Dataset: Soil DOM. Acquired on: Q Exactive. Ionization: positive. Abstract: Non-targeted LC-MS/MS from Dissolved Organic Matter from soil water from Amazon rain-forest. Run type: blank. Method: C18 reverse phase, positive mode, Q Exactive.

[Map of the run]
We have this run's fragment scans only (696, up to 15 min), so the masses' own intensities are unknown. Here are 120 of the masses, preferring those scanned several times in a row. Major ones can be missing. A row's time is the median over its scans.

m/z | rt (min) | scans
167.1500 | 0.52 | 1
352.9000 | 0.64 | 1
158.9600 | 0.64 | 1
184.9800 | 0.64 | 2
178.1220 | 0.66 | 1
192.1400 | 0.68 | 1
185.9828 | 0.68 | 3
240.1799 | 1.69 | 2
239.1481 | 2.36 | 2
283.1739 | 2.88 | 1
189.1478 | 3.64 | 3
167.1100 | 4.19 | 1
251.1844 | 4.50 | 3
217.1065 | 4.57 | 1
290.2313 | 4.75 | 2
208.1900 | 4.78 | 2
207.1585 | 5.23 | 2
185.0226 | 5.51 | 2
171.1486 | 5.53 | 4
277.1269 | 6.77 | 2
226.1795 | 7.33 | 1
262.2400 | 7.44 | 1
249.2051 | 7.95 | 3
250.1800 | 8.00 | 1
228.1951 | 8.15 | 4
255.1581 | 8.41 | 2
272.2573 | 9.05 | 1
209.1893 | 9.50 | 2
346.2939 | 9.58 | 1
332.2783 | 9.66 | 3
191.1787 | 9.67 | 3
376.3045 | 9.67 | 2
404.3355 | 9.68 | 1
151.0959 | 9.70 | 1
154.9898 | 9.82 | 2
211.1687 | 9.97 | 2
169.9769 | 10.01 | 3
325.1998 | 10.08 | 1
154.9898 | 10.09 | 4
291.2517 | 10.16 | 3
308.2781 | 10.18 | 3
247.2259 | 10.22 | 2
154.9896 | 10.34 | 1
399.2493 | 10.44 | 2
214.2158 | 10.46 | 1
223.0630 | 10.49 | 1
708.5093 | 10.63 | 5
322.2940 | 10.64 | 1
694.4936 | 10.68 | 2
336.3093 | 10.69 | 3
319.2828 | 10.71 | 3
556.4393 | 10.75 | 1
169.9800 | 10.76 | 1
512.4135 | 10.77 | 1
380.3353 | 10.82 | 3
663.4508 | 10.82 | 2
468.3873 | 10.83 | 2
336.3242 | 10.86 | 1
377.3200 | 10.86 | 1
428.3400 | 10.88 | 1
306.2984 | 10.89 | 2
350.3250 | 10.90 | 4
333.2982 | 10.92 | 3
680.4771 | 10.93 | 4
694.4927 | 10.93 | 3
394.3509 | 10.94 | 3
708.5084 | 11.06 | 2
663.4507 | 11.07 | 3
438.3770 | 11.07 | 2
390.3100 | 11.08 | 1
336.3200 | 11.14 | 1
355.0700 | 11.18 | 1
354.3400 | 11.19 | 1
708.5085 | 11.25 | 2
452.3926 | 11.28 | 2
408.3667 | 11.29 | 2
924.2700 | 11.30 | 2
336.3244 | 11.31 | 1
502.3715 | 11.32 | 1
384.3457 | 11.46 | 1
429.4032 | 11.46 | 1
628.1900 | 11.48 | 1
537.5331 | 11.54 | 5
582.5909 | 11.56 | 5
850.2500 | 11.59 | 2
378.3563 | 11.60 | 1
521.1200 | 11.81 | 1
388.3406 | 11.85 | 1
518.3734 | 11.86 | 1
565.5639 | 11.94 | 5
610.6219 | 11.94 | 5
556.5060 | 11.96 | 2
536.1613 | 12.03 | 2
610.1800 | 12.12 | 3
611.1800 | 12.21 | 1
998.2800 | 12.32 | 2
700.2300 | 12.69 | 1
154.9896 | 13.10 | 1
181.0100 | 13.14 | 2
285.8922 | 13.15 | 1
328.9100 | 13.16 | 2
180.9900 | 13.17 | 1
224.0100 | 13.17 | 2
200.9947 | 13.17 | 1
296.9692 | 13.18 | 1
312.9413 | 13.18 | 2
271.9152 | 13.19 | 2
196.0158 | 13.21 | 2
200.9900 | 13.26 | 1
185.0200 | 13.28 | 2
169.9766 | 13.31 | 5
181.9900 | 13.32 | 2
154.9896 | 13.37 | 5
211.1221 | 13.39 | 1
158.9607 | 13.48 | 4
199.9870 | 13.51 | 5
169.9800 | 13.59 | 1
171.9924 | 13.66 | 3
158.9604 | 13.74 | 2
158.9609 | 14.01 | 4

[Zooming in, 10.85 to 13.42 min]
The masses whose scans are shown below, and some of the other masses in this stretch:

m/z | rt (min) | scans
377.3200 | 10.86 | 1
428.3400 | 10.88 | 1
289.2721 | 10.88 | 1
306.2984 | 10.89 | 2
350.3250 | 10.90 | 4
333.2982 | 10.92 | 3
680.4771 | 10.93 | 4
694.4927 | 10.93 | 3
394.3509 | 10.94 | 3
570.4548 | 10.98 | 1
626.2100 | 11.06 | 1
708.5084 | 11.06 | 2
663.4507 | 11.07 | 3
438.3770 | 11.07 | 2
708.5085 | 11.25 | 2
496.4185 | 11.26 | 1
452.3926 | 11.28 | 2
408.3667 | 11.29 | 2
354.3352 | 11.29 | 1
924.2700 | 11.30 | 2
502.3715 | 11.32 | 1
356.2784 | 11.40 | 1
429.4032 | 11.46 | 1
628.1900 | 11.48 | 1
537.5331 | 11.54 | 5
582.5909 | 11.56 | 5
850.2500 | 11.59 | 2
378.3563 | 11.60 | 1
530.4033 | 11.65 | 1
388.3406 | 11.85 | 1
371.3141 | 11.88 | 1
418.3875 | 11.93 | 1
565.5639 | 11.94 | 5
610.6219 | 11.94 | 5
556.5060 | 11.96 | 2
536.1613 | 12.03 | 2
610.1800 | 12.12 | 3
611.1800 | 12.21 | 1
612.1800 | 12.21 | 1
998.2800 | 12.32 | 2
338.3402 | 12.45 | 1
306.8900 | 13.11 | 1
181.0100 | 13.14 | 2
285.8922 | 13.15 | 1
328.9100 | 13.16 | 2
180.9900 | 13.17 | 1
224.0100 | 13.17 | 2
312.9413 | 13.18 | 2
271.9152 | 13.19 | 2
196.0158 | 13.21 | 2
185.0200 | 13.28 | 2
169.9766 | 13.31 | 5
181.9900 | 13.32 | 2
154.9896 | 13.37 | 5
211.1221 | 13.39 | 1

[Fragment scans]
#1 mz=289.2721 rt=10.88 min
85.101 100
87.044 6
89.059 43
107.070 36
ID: C17H37O3+; most likely C17H36O3 as [M+H]+. No structure assigned.
Peak formulas, by exact mass: 85.101 C6H13+; 87.044 C4H7O2+; 107.070 C4H11O3+ (loss of C13H26)

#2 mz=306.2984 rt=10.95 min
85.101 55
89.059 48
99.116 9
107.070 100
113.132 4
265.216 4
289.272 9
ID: Comes out with scan 1, and the two masses fit one molecule, C17H36O3, as [M+H]+ there and [M+NH4]+ here. That would make the ion C17H40NO3+.
Chance of each structure for C17H36O3 [M+NH4]+: 2-(2-tridecoxyethoxy)ethanol, CCCCCCCCCCCCCOCCOCCO, p=0.16; 2-[2-(11-methyldodecoxy)ethoxy]ethanol, CC(C)CCCCCCCCCCOCCOCCO, p=0.08; CCC(C)CCCCCCCCCOCCOCCO (in silico), p=0.03; not listed, p=0.73
Peak formulas, by exact mass: 85.101 C6H13+; 99.116 C7H15+; 107.070 C4H11O3+ (loss of C13H29N); 113.132 C8H17+; 289.272 C17H37O3+ (loss of NH3)

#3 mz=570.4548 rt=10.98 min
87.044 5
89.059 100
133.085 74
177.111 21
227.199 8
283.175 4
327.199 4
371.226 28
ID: C29H64NO9+; most likely C29H60O9 as [M+NH4]+. No structure assigned. Likely class: Organooxygen compounds.
Chance of each structure for C29H60O9 [M+NH4]+: CCCCCCCCCCCC(C)OCCOCCOCCOCCOCCOCCOCCOCCO, p=0.26; CCCCCCCCCCCCCOCCOCCOCCOCCOCCOCCOCCOCCO, p=0.14; CCCCCCCCCCC(CC)OCCOCCOCCOCCOCCOCCOCCOCCO (in silico), p=0.04; CCCCCCC(CCCCCC)OCCOCCOCCOCCOCCOCCOCCOCCO (in silico), p=0.03; not listed, p=0.53
Peak formulas, by exact mass: 87.044 C4H7O2+; 89.059 C4H9O2+; 133.085 C6H13O3+; 177.111 C8H17O4+; 227.199 C14H27O2+; 283.175 C12H27O7+; 371.226 C16H35O9+ (loss of C13H29N)

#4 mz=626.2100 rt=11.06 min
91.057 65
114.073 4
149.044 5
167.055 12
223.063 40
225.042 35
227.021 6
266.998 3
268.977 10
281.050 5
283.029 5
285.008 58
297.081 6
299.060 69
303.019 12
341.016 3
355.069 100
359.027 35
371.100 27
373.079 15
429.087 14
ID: Reads as siloxane background ion.

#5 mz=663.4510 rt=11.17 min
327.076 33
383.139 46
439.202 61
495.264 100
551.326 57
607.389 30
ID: Level 2: Tris(2,4-di-tert-butylphenyl)phosphate | C42H63O4P | [M+H]+ | c1cc(OP(=O)(Oc2ccc(C(C)(C)C)cc2C(C)(C)C)Oc2ccc(C(C)(C)C)cc2C(C)(C)C)c(C(C)(C)C)cc1C(C)(C)C. (Organic phosphoric acids and derivatives).
Peak formulas, by exact mass: 383.139 C22H24O4P+; 439.202 C26H32O4P+; 495.264 C30H40O4P+ (loss of C12H24); 551.326 C34H48O4P+ (loss of C8H16); 607.389 C38H56O4P+ (loss of C4H8)

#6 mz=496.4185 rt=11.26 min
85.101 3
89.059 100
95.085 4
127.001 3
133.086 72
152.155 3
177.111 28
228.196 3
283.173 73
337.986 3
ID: C26H58NO7+; most likely C26H54O7 as [M+NH4]+. No structure assigned. Likely class: Organooxygen compounds.
Peak formulas, by exact mass: 95.085 C7H11+; 283.173 C12H27O7+

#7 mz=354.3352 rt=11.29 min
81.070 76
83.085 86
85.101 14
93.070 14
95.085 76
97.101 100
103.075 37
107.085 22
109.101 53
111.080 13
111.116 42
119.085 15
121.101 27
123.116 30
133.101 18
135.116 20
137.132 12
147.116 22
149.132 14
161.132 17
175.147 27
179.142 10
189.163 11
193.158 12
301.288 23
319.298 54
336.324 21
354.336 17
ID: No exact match. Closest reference: a known compound, NCCCCCCCCCCCCCCCC(=O)C1CCCCC1 ([M+H]+ 338.3417), shifted by +15.9949 (+O). Ion C22H44NO2+, neutral C22H43NO2. The scaffold is a hypothesis.
Peak formulas, by exact mass: 81.070 C6H9+; 83.085 C6H11+; 85.101 C6H13+; 93.070 C7H9+; 95.085 C7H11+; 97.101 C7H13+; 107.085 C8H11+; 109.101 C8H13+; 111.080 C7H11O+; 111.116 C8H15+; 121.101 C9H13+; 123.116 C9H15+; 135.116 C10H15+; 149.132 C11H17+; 179.142 C12H19O+; 319.298 C22H39O+ (loss of H2O + NH3); 354.336 C22H44NO2+ (precursor)

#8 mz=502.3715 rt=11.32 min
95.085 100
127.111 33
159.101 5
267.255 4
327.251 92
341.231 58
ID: Ion formula probably C27H52NO7+.
Peak formulas, by exact mass: 95.085 C7H11+; 127.111 C8H15O+; 159.101 C8H15O3+; 327.251 C19H35O4+ (loss of C8H17NO3); 341.231 C19H33O5+ (loss of C8H19NO2)

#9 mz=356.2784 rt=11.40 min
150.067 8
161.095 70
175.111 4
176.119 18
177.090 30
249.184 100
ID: Ion formula probably C20H38NO4+.
Peak formulas, by exact mass: 161.095 C11H13O+; 175.111 C12H15O+; 176.119 C12H16O+•; 177.090 C11H13O2+

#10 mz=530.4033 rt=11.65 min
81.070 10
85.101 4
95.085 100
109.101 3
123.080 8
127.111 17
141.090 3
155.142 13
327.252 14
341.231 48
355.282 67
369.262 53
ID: Ion formula C29H56NO7+; adduct and structure open. Likely class: Glycerolipids.
Peak formulas, by exact mass: 81.070 C6H9+; 95.085 C7H11+; 123.080 C8H11O+; 127.111 C8H15O+; 155.142 C10H19O+; 327.252 C19H35O4+; 341.231 C19H33O5+ (loss of C10H23NO2); 355.282 C21H39O4+ (loss of C8H17NO3); 369.262 C21H37O5+ (loss of C8H19NO2)

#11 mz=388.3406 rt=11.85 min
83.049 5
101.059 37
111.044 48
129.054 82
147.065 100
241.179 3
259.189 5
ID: Ion formula C22H46NO4+; adduct and structure open. Likely class: Fatty Acyls.
Peak formulas, by exact mass: 83.049 C5H7O+; 101.059 C5H9O2+; 111.044 C6H7O2+; 129.054 C6H9O3+; 147.065 C6H11O4+; 259.189 C14H27O4+ (loss of C8H19N)

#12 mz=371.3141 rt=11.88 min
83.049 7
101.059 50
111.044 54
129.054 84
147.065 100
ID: C22H42O4, seen as [M+H]+. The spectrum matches Di(2-ethylhexyl) adipate, CCCCC(CC)COC(=O)CCCCC(=O)OCC(CC)CCCC (MSI level 2). Compound class: Lipids and lipid-like molecules / Fatty Acyls.
Peak formulas, by exact mass: 101.059 C5H9O2+; 111.044 C6H7O2+; 129.054 C6H9O3+; 147.065 C6H11O4+

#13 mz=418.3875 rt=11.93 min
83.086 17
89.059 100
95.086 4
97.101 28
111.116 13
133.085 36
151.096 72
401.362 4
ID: C24H52NO4+; most likely C24H48O4 as [M+NH4]+. No structure assigned.
Chance of each structure for C24H48O4 [M+NH4]+: 2-[2-[2-[(Z)-octadec-9-enoxy]ethoxy]ethoxy]ethanol, CCCCCCCCC=CCCCCCCCCOCCOCCOCCO, p=0.44; not listed, p=0.56
Peak formulas, by exact mass: 83.086 C6H11+; 95.086 C7H11+; 97.101 C7H13+; 111.116 C8H15+; 151.096 C6H15O4+; 401.362 C24H49O4+ (loss of NH3)

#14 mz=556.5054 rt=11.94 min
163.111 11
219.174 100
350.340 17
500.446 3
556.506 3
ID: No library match. Candidate ion formulas, none certain: C37H66NO2+, score 0.80. If right, neutral C37H65NO2, [M+H]+. Under C37H66NO2+: assigned ions: 350.340 C23H44NO+, 219.174 C15H23O+, 163.111 C11H15O+.

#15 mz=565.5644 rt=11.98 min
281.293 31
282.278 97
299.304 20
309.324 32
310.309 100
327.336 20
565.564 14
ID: Ion formula C36H73N2O2+; adduct and structure open. Likely class: Fatty Acyls.
Peak formulas, by exact mass: 281.293 C18H37N2+; 282.278 C18H36NO+; 299.304 C18H39N2O+; 309.324 C20H41N2+; 310.309 C20H40NO+; 327.336 C20H43N2O+; 565.564 C36H73N2O2+ (precursor)

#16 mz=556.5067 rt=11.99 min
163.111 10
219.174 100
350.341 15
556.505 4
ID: Formula only (level 4): C37H65NO2, [M+H]+.
Peak formulas, by exact mass: 163.111 C11H15O+; 219.174 C15H23O+; 350.341 C23H44NO+; 556.505 C37H66NO2+ (precursor)

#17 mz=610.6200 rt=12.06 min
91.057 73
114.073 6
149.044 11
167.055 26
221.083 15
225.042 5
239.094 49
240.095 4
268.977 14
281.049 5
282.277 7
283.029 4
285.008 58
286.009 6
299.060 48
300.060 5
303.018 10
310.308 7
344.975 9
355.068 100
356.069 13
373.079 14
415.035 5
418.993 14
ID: Reads as siloxane background ion.

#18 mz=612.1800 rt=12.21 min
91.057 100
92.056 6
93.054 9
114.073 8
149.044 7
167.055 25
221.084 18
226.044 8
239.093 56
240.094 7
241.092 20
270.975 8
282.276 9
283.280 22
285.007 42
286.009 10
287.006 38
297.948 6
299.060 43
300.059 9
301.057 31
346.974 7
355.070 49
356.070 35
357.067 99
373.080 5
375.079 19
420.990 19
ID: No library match. No confident formula.

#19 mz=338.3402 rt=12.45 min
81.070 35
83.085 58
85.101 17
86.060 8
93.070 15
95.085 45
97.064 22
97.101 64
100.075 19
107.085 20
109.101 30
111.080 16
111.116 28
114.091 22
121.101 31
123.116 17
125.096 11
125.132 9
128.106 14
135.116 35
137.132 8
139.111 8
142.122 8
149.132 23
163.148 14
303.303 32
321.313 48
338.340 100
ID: Ion formula C22H44NO+; adduct and structure open. Likely class: Fatty Acyls. May be an in-source fragment.
Peak formulas, by exact mass: 81.070 C6H9+; 83.085 C6H11+; 85.101 C6H13+; 86.060 C4H8NO+; 93.070 C7H9+; 95.085 C7H11+; 97.064 C6H9O+; 97.101 C7H13+; 100.075 C5H10NO+; 107.085 C8H11+; 109.101 C8H13+; 111.080 C7H11O+; 111.116 C8H15+; 114.091 C6H12NO+; 121.101 C9H13+; 123.116 C9H15+; 125.096 C8H13O+; 125.132 C9H17+; 128.106 C7H14NO+; 135.116 C10H15+; 137.132 C10H17+; 139.111 C9H15O+ (loss of C13H29N); 142.122 C8H16NO+ (loss of C14H28); 149.132 C11H17+; 163.148 C12H19+; 303.303 C22H39+ (loss of H2O + NH3); 321.313 C22H41O+ (loss of NH3); 338.340 C22H44NO+ (precursor)

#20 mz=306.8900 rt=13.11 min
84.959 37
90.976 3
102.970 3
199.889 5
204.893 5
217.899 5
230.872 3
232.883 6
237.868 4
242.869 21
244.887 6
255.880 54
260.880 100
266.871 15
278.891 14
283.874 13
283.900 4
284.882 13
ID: Reads as inorganic or metal-containing ion.

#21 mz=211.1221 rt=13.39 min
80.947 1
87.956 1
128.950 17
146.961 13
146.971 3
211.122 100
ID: Ion formula probably C14H15N2+.

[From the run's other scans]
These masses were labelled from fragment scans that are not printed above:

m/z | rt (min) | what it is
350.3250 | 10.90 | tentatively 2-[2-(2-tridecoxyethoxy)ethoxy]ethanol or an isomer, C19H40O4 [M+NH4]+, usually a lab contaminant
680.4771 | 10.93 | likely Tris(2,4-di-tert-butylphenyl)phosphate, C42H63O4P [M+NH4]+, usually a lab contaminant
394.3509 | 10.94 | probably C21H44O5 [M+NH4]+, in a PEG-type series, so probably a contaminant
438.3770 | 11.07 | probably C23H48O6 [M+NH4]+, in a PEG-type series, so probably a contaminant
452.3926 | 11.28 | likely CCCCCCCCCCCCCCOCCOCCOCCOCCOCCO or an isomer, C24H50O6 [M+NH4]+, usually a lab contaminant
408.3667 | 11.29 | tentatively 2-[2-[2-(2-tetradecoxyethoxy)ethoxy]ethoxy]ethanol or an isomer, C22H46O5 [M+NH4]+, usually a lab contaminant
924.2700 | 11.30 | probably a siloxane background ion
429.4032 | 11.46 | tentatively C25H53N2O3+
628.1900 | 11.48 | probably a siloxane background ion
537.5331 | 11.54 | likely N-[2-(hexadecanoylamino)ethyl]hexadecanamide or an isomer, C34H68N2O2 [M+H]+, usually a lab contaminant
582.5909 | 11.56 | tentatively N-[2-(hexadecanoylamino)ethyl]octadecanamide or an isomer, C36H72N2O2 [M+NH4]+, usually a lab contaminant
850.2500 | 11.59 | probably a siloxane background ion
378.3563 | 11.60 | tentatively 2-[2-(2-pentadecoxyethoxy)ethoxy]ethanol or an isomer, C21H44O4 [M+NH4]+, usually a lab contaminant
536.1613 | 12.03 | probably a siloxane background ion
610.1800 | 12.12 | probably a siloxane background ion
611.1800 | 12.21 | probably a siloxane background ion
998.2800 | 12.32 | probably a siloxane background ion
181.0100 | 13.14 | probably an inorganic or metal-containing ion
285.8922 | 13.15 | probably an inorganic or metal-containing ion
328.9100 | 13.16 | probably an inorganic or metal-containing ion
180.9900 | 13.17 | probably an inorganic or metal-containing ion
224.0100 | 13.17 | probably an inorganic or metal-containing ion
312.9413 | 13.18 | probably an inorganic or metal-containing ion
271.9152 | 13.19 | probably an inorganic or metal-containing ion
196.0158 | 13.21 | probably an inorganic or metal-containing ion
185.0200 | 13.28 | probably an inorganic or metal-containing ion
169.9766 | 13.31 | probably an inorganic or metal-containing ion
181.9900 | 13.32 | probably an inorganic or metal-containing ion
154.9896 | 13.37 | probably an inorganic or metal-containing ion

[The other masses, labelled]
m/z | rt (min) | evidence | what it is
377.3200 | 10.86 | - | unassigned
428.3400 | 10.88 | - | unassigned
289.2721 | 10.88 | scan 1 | probably C17H36O3 [M+H]+
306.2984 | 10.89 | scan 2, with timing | probably [M+NH4]+ of the molecule that gives 289.2721 (C17H36O3)
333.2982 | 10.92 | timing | probably [M+H]+ of the molecule that gives 350.3250 (tentatively 2-[2-(2-tridecoxyethoxy)ethoxy]ethanol or an isomer), usually a lab contaminant
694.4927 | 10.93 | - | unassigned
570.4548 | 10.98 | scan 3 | probably C29H60O9 [M+NH4]+, in a PEG-type series, so probably a contaminant
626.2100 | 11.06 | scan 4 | probably a siloxane background ion
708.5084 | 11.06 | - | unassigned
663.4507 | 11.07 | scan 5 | putatively Tris(2,4-di-tert-butylphenyl)phosphate, C42H63O4P [M+H]+, usually a lab contaminant
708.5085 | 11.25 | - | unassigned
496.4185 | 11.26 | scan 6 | probably C26H54O7 [M+NH4]+
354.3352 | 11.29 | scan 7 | probably C22H43NO2 [M+H]+
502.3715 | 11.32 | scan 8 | tentatively C27H52NO7+
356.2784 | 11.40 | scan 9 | tentatively C20H38NO4+
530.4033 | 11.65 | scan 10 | C29H56NO7+
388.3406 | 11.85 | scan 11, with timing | probably [M+NH4]+ of the molecule that gives 371.3141 (putatively Di(2-ethylhexyl) adipate), usually a lab contaminant
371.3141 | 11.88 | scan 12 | putatively Di(2-ethylhexyl) adipate, C22H42O4 [M+H]+, usually a lab contaminant
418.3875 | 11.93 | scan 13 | probably C24H48O4 [M+NH4]+
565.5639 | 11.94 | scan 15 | C36H73N2O2+
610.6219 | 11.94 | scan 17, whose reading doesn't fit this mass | unassigned
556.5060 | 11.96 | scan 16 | probably C37H65NO2 [M+H]+
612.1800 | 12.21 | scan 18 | unassigned
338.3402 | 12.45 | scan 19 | C22H44NO+
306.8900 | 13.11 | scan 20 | probably an inorganic or metal-containing ion
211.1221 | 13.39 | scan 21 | tentatively C14H15N2+

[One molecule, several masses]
- At 10.88 min, 2 masses probably come from one molecule, C17H36O3: 289.2721 [M+H]+ and 306.2984 [M+NH4]+.
- At 10.90 min, 2 masses probably come from one molecule, tentatively 2-[2-(2-tridecoxyethoxy)ethoxy]ethanol or an isomer (C19H40O4), usually a lab contaminant: 350.3250 [M+NH4]+ and 333.2982 [M+H]+.
- At 11.88 min, 2 masses probably come from one molecule, putatively Di(2-ethylhexyl) adipate (C22H42O4), usually a lab contaminant: 371.3141 [M+H]+ and 388.3406 [M+NH4]+.